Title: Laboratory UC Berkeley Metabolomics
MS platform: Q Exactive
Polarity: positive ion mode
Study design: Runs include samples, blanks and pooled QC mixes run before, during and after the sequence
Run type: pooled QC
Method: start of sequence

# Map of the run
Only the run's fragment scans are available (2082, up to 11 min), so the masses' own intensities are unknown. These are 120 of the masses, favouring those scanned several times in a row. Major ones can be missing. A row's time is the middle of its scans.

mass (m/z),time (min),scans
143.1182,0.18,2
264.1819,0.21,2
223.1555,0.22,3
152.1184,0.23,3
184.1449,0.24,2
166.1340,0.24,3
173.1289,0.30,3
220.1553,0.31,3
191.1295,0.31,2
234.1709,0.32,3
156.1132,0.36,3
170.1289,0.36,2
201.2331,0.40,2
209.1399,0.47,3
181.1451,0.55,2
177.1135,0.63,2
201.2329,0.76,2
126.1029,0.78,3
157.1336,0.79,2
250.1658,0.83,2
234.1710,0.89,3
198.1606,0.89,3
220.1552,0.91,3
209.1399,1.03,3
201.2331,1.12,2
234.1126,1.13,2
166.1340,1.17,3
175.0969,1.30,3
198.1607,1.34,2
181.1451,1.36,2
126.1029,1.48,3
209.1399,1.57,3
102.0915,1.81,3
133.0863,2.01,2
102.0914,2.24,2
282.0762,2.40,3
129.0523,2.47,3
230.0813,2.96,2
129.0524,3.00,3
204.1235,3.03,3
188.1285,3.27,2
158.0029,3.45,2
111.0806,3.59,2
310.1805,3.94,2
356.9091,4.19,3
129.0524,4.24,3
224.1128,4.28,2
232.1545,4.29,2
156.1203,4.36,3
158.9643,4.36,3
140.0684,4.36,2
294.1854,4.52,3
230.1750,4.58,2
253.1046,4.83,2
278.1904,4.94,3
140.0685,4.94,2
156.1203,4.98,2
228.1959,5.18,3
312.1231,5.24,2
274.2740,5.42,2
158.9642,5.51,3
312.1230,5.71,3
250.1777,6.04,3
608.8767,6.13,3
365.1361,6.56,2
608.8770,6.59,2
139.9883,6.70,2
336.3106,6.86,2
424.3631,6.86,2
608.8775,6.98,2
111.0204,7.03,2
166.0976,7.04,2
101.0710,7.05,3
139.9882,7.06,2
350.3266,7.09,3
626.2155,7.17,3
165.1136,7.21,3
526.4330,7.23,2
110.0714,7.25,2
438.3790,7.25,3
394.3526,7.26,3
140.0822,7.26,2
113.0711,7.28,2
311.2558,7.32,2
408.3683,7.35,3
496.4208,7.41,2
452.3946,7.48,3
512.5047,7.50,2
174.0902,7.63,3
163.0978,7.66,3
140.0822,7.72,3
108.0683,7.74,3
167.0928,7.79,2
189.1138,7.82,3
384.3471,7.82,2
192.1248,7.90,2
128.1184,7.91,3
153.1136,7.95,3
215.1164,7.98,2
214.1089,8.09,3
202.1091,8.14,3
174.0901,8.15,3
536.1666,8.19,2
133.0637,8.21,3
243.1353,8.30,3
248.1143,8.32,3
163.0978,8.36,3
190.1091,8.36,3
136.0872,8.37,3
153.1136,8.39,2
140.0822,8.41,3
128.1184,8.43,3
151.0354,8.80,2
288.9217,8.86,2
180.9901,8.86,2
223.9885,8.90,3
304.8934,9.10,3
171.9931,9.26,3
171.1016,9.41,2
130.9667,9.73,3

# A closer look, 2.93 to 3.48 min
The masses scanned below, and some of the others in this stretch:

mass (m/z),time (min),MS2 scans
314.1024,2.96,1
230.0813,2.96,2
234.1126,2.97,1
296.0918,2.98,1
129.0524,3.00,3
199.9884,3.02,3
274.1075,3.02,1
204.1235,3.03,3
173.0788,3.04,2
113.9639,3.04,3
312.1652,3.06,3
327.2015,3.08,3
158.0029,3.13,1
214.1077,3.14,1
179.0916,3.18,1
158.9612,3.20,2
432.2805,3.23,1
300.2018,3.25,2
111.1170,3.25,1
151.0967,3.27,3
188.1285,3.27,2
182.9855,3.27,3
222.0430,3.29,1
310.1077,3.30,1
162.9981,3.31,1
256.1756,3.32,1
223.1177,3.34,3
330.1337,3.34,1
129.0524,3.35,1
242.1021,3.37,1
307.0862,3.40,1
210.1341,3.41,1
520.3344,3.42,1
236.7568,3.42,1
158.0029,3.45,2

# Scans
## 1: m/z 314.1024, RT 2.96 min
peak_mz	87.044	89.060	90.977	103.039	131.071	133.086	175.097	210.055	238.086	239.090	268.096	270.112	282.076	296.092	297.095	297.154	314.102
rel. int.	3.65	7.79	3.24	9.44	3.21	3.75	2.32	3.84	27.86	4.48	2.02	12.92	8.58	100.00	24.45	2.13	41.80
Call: C17H16NO5+; most likely C17H15NO5 as [M+H]+. No structure assigned.
Annotated peaks:
- m/z 103.039 C4H7O3+
- m/z 238.086 C15H12NO2+ loss of C2H4O3
- m/z 270.112 C16H16NO3+ loss of CO2
- m/z 282.076 C16H12NO4+ loss of CH4O
- m/z 296.092 C17H14NO4+ loss of H2O
- m/z 314.102 C17H16NO5+ precursor

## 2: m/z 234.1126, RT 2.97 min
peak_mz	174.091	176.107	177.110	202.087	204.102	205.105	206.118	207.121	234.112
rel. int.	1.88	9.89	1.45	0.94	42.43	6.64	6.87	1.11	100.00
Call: C13H16NO3+; most likely C13H15NO3 as [M+H]+. No structure assigned.
Annotated peaks:
- m/z 174.091 C11H12NO+ loss of C2H4O2
- m/z 176.107 C11H14NO+ loss of C2H2O2
- m/z 204.102 C12H14NO2+ loss of CH2O
- m/z 206.118 C12H16NO2+ loss of CO
- m/z 234.112 C13H16NO3+ precursor

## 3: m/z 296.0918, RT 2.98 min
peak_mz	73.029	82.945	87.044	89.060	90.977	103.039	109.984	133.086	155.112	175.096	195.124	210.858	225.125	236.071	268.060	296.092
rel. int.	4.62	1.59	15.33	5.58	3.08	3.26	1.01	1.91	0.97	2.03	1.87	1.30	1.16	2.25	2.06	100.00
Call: Elutes with scan 1, and together they fit one molecule, C17H15NO5, as [M+H]+ there and [M+H-H2O]+ here. That would make the ion C17H14NO4+.
Annotated peaks:
- m/z 73.029 C3H5O2+
- m/z 87.044 C4H7O2+
- m/z 103.039 C4H7O3+
- m/z 236.071 C15H10NO2+ loss of C2H4O2
- m/z 268.060 C15H10NO4+ loss of C2H4
- m/z 296.092 C17H14NO4+ precursor

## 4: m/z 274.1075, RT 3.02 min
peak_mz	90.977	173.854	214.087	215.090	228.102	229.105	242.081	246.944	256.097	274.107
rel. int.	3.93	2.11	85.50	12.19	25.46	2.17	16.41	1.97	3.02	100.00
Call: C15H16NO4+; most likely C15H15NO4 as [M+H]+. No structure assigned.
Candidates for C15H15NO4 [M+H]+, with the chance of each:
- 0.11 Pyrenoline A, COC1CC(=O)c2c(cc3cc(C)ncc3c2O)C1O
- 0.89 something else
Annotated peaks:
- m/z 214.087 C13H12NO2+ loss of C2H4O2
- m/z 228.102 C14H14NO2+ loss of CH2O2
- m/z 242.081 C14H12NO3+ loss of CH4O
- m/z 274.107 C15H16NO4+ precursor

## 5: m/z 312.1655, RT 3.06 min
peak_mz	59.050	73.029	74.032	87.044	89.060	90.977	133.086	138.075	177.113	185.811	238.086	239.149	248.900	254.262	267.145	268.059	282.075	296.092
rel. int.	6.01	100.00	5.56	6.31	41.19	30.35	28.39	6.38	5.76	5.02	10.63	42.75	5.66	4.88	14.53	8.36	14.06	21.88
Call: C12H26NO8+; most likely C12H22O8 as [M+NH4]+. No structure assigned.
Candidates for C12H22O8 [M+NH4]+, with the chance of each:
- 0.18 O=COCCOCCOCCOCCOCCOC=O (in silico)
- 0.82 something else
Annotated peaks:
- m/z 59.050 C3H7O+
- m/z 73.029 C3H5O2+
- m/z 87.044 C4H7O2+
- m/z 89.060 C4H9O2+
- m/z 133.086 C6H13O3+
- m/z 177.113 C8H17O4+
- m/z 239.149 C10H23O6+ loss of C2H3NO2
- m/z 267.145 C11H23O7+ loss of CH3NO

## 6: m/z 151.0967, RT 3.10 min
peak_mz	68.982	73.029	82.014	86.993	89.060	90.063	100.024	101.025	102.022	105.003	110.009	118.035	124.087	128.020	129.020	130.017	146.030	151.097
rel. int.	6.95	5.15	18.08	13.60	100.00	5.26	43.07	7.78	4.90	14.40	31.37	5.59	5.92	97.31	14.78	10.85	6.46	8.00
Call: [M+H]+ of C6H14O4; a weak lead is Triethylene glycol, OCCOCCOCCO or something close to it. Some main peaks are unassigned, so the spectrum may be mixed.

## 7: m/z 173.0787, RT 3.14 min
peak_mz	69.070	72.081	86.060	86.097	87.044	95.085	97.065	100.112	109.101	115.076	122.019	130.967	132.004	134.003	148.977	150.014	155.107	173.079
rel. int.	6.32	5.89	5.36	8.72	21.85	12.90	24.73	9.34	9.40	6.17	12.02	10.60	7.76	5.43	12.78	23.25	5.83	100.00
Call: Possibly a dimer of the ion at 87.044.

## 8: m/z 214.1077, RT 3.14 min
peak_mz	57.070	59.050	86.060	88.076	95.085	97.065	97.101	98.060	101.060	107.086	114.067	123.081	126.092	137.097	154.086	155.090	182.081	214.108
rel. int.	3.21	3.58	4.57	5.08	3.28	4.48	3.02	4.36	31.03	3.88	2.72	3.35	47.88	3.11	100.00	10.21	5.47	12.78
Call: C10H16NO4+; most likely C10H15NO4 as [M+H]+. No structure assigned.
Annotated peaks:
- m/z 86.060 C4H8NO+
- m/z 88.076 C4H10NO+
- m/z 97.065 C6H9O+
- m/z 98.060 C5H8NO+
- m/z 101.060 C5H9O2+
- m/z 126.092 C7H12NO+ loss of C3H4O3
- m/z 154.086 C8H12NO2+ loss of C2H4O2
- m/z 182.081 C9H12NO3+ loss of CH4O
- m/z 214.108 C10H16NO4+ precursor

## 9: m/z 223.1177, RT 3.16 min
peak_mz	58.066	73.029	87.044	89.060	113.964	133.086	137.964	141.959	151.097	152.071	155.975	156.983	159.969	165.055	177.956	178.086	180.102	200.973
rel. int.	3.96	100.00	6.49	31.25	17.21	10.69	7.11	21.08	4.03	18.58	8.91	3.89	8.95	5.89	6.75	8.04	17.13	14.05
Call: Likely 2-[2-[2-(2-hydroxyethoxy)ethoxy]ethoxy]ethyl formate, O=COCCOCCOCCOCCO (C9H18O6, [M+H]+).
Candidates for C9H18O6 [M+H]+, with the chance of each:
- 0.75 2-[2-[2-(2-hydroxyethoxy)ethoxy]ethoxy]ethyl formate, O=COCCOCCOCCOCCO
- 0.25 something else
Annotated peaks:
- m/z 73.029 C3H5O2+
- m/z 87.044 C4H7O2+
- m/z 89.060 C4H9O2+
- m/z 133.086 C6H13O3+ loss of C3H6O3
- m/z 151.097 C6H15O4+ loss of C3H4O2

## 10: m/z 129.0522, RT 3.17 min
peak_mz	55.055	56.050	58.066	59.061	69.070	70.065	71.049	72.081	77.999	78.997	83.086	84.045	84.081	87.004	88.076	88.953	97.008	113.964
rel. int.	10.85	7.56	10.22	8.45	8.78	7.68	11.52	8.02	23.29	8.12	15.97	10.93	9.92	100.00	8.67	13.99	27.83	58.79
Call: C4H10NaO3+; most likely C4H10O3 as [M+Na]+. No structure assigned. Some main peaks are unassigned, so the spectrum may be mixed.

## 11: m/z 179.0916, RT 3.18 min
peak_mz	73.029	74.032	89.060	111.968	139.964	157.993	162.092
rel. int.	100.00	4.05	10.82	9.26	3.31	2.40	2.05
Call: Tentatively 2-[2-(2-hydroxyethoxy)ethoxy]ethyl formate, O=COCCOCCOCCO (C7H14O5, [M+H]+).
Candidates for C7H14O5 [M+H]+, with the chance of each:
- 0.51 2-[2-(2-hydroxyethoxy)ethoxy]ethyl formate, O=COCCOCCOCCO
- 0.49 something else
Annotated peaks:
- m/z 73.029 C3H5O2+
- m/z 89.060 C4H9O2+ loss of C3H6O3

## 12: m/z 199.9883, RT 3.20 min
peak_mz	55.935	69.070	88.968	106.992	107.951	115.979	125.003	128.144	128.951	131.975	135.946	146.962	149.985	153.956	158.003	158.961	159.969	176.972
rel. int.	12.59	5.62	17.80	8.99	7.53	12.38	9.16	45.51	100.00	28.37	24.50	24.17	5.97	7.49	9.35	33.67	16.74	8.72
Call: Reads as inorganic or metal-containing ion.

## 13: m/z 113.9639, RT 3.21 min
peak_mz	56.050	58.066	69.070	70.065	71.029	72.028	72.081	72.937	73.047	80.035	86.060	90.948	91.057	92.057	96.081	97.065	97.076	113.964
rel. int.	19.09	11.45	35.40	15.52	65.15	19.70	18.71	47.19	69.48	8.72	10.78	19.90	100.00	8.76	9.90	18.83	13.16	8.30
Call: No confident match or formula.

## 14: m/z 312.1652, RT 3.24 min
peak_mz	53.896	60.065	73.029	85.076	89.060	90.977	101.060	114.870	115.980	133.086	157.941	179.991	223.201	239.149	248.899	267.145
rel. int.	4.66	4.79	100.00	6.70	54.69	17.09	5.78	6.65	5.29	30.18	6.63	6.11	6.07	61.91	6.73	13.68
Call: C12H26NO8+; most likely C12H22O8 as [M+NH4]+. No structure assigned. Class: Carboxylic acids and derivatives.
Candidates for C12H22O8 [M+NH4]+, with the chance of each:
- 0.18 O=COCCOCCOCCOCCOCCOC=O (in silico)
- 0.82 something else
Annotated peaks:
- m/z 73.029 C3H5O2+
- m/z 89.060 C4H9O2+
- m/z 101.060 C5H9O2+
- m/z 133.086 C6H13O3+
- m/z 239.149 C10H23O6+ loss of C2H3NO2
- m/z 267.145 C11H23O7+ loss of CH3NO

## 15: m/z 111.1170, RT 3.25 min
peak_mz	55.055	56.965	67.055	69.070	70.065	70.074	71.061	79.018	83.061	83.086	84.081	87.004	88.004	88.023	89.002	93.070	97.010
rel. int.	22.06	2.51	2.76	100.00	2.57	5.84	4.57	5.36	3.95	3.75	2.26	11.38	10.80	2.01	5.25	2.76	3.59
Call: Ion formula C8H15+; adduct and structure open.
Annotated peaks:
- m/z 55.055 C4H7+ loss of C4H8
- m/z 69.070 C5H9+ loss of C3H6

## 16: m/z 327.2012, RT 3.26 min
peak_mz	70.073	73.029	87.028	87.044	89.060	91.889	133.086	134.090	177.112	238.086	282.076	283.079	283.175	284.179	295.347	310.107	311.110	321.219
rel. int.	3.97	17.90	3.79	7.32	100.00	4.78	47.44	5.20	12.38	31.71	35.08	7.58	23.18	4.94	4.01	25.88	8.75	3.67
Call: Best structure, with high confidence: heptaethylene glycol, OCCOCCOCCOCCOCCOCCOCCO (C14H30O8, [M+H]+). A better scan would help confirm this.
Candidates for C14H30O8 [M+H]+, with the chance of each:
- 0.92 heptaethylene glycol, OCCOCCOCCOCCOCCOCCOCCO
- 0.08 something else
Annotated peaks:
- m/z 73.029 C3H5O2+
- m/z 87.044 C4H7O2+
- m/z 89.060 C4H9O2+
- m/z 133.086 C6H13O3+
- m/z 177.112 C8H17O4+
- m/z 283.175 C12H27O7+ loss of C2H4O

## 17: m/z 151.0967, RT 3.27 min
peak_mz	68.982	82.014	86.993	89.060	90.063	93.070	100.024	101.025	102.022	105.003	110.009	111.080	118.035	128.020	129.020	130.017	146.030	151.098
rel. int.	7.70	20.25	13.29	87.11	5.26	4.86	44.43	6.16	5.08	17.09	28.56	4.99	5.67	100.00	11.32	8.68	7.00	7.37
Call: Ion formula C6H15O4+; adduct and structure open. Some main peaks are unassigned, so the spectrum may be mixed.

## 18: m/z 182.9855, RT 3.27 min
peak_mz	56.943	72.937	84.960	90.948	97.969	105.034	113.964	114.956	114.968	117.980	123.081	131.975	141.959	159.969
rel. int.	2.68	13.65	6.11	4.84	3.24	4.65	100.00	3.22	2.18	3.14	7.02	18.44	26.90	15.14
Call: Reads as inorganic or metal-containing ion.

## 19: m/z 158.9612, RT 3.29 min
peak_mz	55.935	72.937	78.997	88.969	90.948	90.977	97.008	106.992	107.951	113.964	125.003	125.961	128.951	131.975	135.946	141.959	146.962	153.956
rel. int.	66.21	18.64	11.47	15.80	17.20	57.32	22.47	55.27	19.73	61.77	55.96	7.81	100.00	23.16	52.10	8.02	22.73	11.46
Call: Reads as inorganic or metal-containing ion.

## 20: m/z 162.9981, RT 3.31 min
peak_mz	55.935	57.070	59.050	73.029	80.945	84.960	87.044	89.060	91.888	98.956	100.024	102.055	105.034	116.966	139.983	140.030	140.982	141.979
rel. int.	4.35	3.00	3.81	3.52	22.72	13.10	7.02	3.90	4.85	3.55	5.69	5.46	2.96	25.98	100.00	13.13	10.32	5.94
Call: Reads as inorganic or metal-containing ion.

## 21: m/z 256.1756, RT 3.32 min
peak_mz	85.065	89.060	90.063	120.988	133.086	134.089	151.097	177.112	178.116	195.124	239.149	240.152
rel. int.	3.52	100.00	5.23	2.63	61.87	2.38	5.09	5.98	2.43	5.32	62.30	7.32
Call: Best structure, with high confidence: pentaethylene glycol, OCCOCCOCCOCCOCCO (C10H22O6, [M+NH4]+).
Candidates for C10H22O6 [M+NH4]+, with the chance of each:
- 0.91 pentaethylene glycol, OCCOCCOCCOCCOCCO
- 0.09 something else
Annotated peaks:
- m/z 89.060 C4H9O2+
- m/z 133.086 C6H13O3+
- m/z 151.097 C6H15O4+
- m/z 177.112 C8H17O4+
- m/z 195.124 C8H19O5+ loss of C2H7NO
- m/z 239.149 C10H23O6+ loss of NH3

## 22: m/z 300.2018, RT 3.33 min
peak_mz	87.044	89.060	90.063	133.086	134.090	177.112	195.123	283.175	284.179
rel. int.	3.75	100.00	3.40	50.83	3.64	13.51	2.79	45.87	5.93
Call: Likely Hexaethylene glycol, OCCOCCOCCOCCOCCOCCO (C12H26O7, [M+NH4]+). Class: Organooxygen compounds.
Candidates for C12H26O7 [M+NH4]+, with the chance of each:
- 0.81 Hexaethylene glycol, OCCOCCOCCOCCOCCOCCO
- 0.19 something else
Annotated peaks:
- m/z 89.060 C4H9O2+
- m/z 133.086 C6H13O3+
- m/z 283.175 C12H27O7+ loss of NH3

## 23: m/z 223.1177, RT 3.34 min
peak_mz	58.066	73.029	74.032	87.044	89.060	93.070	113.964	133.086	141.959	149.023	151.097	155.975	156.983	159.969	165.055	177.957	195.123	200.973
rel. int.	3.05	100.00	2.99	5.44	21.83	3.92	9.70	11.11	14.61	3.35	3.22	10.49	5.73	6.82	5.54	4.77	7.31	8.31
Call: [M+H]+ of C9H18O6; a weak lead is 2-[2-[2-(2-hydroxyethoxy)ethoxy]ethoxy]ethyl formate, O=COCCOCCOCCOCCO or something close to it. Class: Carboxylic acids and derivatives.
Candidates for C9H18O6 [M+H]+, with the chance of each:
- 0.32 2-[2-[2-(2-hydroxyethoxy)ethoxy]ethoxy]ethyl formate, O=COCCOCCOCCOCCO
- 0.68 something else
Annotated peaks:
- m/z 73.029 C3H5O2+
- m/z 87.044 C4H7O2+
- m/z 89.060 C4H9O2+
- m/z 133.086 C6H13O3+ loss of C3H6O3
- m/z 195.123 C8H19O5+ loss of CO

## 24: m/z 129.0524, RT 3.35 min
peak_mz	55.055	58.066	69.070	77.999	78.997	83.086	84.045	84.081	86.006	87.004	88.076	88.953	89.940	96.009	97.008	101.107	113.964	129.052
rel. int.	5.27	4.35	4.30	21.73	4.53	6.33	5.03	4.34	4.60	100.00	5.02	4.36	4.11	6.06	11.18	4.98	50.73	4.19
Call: C4H10NaO3+; most likely C4H10O3 as [M+Na]+. No structure assigned.

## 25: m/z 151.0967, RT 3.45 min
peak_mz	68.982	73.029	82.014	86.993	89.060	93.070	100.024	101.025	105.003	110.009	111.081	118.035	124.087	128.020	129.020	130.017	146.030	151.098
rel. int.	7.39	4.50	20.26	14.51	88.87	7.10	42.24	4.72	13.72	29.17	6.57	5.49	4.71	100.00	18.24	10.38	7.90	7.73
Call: Ion formula C6H15O4+; adduct and structure open. Some main peaks are unassigned, so the spectrum may be mixed.

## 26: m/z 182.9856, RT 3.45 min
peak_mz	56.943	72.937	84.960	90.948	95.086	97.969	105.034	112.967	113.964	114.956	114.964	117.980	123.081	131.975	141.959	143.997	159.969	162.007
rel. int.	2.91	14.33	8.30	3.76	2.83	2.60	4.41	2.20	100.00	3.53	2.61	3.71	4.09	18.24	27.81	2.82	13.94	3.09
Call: Reads as inorganic or metal-containing ion.

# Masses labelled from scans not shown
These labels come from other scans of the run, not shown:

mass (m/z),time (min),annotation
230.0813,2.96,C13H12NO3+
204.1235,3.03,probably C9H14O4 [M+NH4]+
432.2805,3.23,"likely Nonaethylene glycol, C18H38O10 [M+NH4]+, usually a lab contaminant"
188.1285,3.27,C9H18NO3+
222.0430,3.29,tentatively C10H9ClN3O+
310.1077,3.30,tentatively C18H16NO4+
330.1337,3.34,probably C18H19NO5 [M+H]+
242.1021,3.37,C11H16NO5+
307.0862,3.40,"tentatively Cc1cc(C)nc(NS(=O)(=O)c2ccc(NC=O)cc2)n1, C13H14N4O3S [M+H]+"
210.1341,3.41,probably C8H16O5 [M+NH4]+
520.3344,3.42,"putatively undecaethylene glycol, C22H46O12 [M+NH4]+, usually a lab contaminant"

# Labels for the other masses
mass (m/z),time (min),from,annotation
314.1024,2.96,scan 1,probably C17H15NO5 [M+H]+
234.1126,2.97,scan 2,probably C13H15NO3 [M+H]+
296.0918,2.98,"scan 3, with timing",probably [M+H-H2O]+ of the molecule that gives 314.1024 (C17H15NO5)
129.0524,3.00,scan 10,probably C4H10O3 [M+Na]+ (the spectrum may be mixed)
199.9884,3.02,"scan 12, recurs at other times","probably an inorganic or metal-containing ion (perhaps background, or a peak's tail)"
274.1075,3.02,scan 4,probably C15H15NO4 [M+H]+
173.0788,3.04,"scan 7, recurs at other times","unknown (perhaps background, or a peak's tail)"
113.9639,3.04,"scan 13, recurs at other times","unknown (perhaps background, or a peak's tail)"
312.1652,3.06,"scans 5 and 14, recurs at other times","probably C12H22O8 [M+NH4]+ (perhaps background, or a peak's tail)"
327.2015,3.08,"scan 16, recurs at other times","likely heptaethylene glycol, C14H30O8 [M+H]+, usually a lab contaminant (perhaps background, or a peak's tail)"
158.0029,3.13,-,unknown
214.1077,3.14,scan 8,probably C10H15NO4 [M+H]+
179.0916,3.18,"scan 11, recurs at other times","tentatively 2-[2-(2-hydroxyethoxy)ethoxy]ethyl formate, C7H14O5 [M+H]+, usually a lab contaminant (perhaps background, or a peak's tail)"
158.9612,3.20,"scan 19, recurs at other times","probably an inorganic or metal-containing ion (perhaps background, or a peak's tail)"
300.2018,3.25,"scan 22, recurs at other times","likely Hexaethylene glycol, C12H26O7 [M+NH4]+, usually a lab contaminant (perhaps background, or a peak's tail)"
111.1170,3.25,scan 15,C8H15+
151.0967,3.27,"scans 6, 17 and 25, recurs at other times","tentatively Triethylene glycol or an isomer, C6H14O4 [M+H]+ (the spectrum may be mixed), usually a lab contaminant (perhaps background, or a peak's tail)"
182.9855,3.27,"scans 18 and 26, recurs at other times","probably an inorganic or metal-containing ion (perhaps background, or a peak's tail)"
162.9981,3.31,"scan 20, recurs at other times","probably an inorganic or metal-containing ion (perhaps background, or a peak's tail)"
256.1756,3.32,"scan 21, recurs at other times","pentaethylene glycol, C10H22O6 [M+NH4]+, usually a lab contaminant (perhaps background, or a peak's tail)"
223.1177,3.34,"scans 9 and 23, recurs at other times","likely 2-[2-[2-(2-hydroxyethoxy)ethoxy]ethoxy]ethyl formate, C9H18O6 [M+H]+, usually a lab contaminant (perhaps background, or a peak's tail)"
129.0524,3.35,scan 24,probably C4H10O3 [M+Na]+
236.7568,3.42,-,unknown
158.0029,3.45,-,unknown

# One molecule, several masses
- At 2.96 min, 2 masses probably come from one molecule, C17H15NO5: 314.1024 [M+H]+ and 296.0918 [M+H-H2O]+.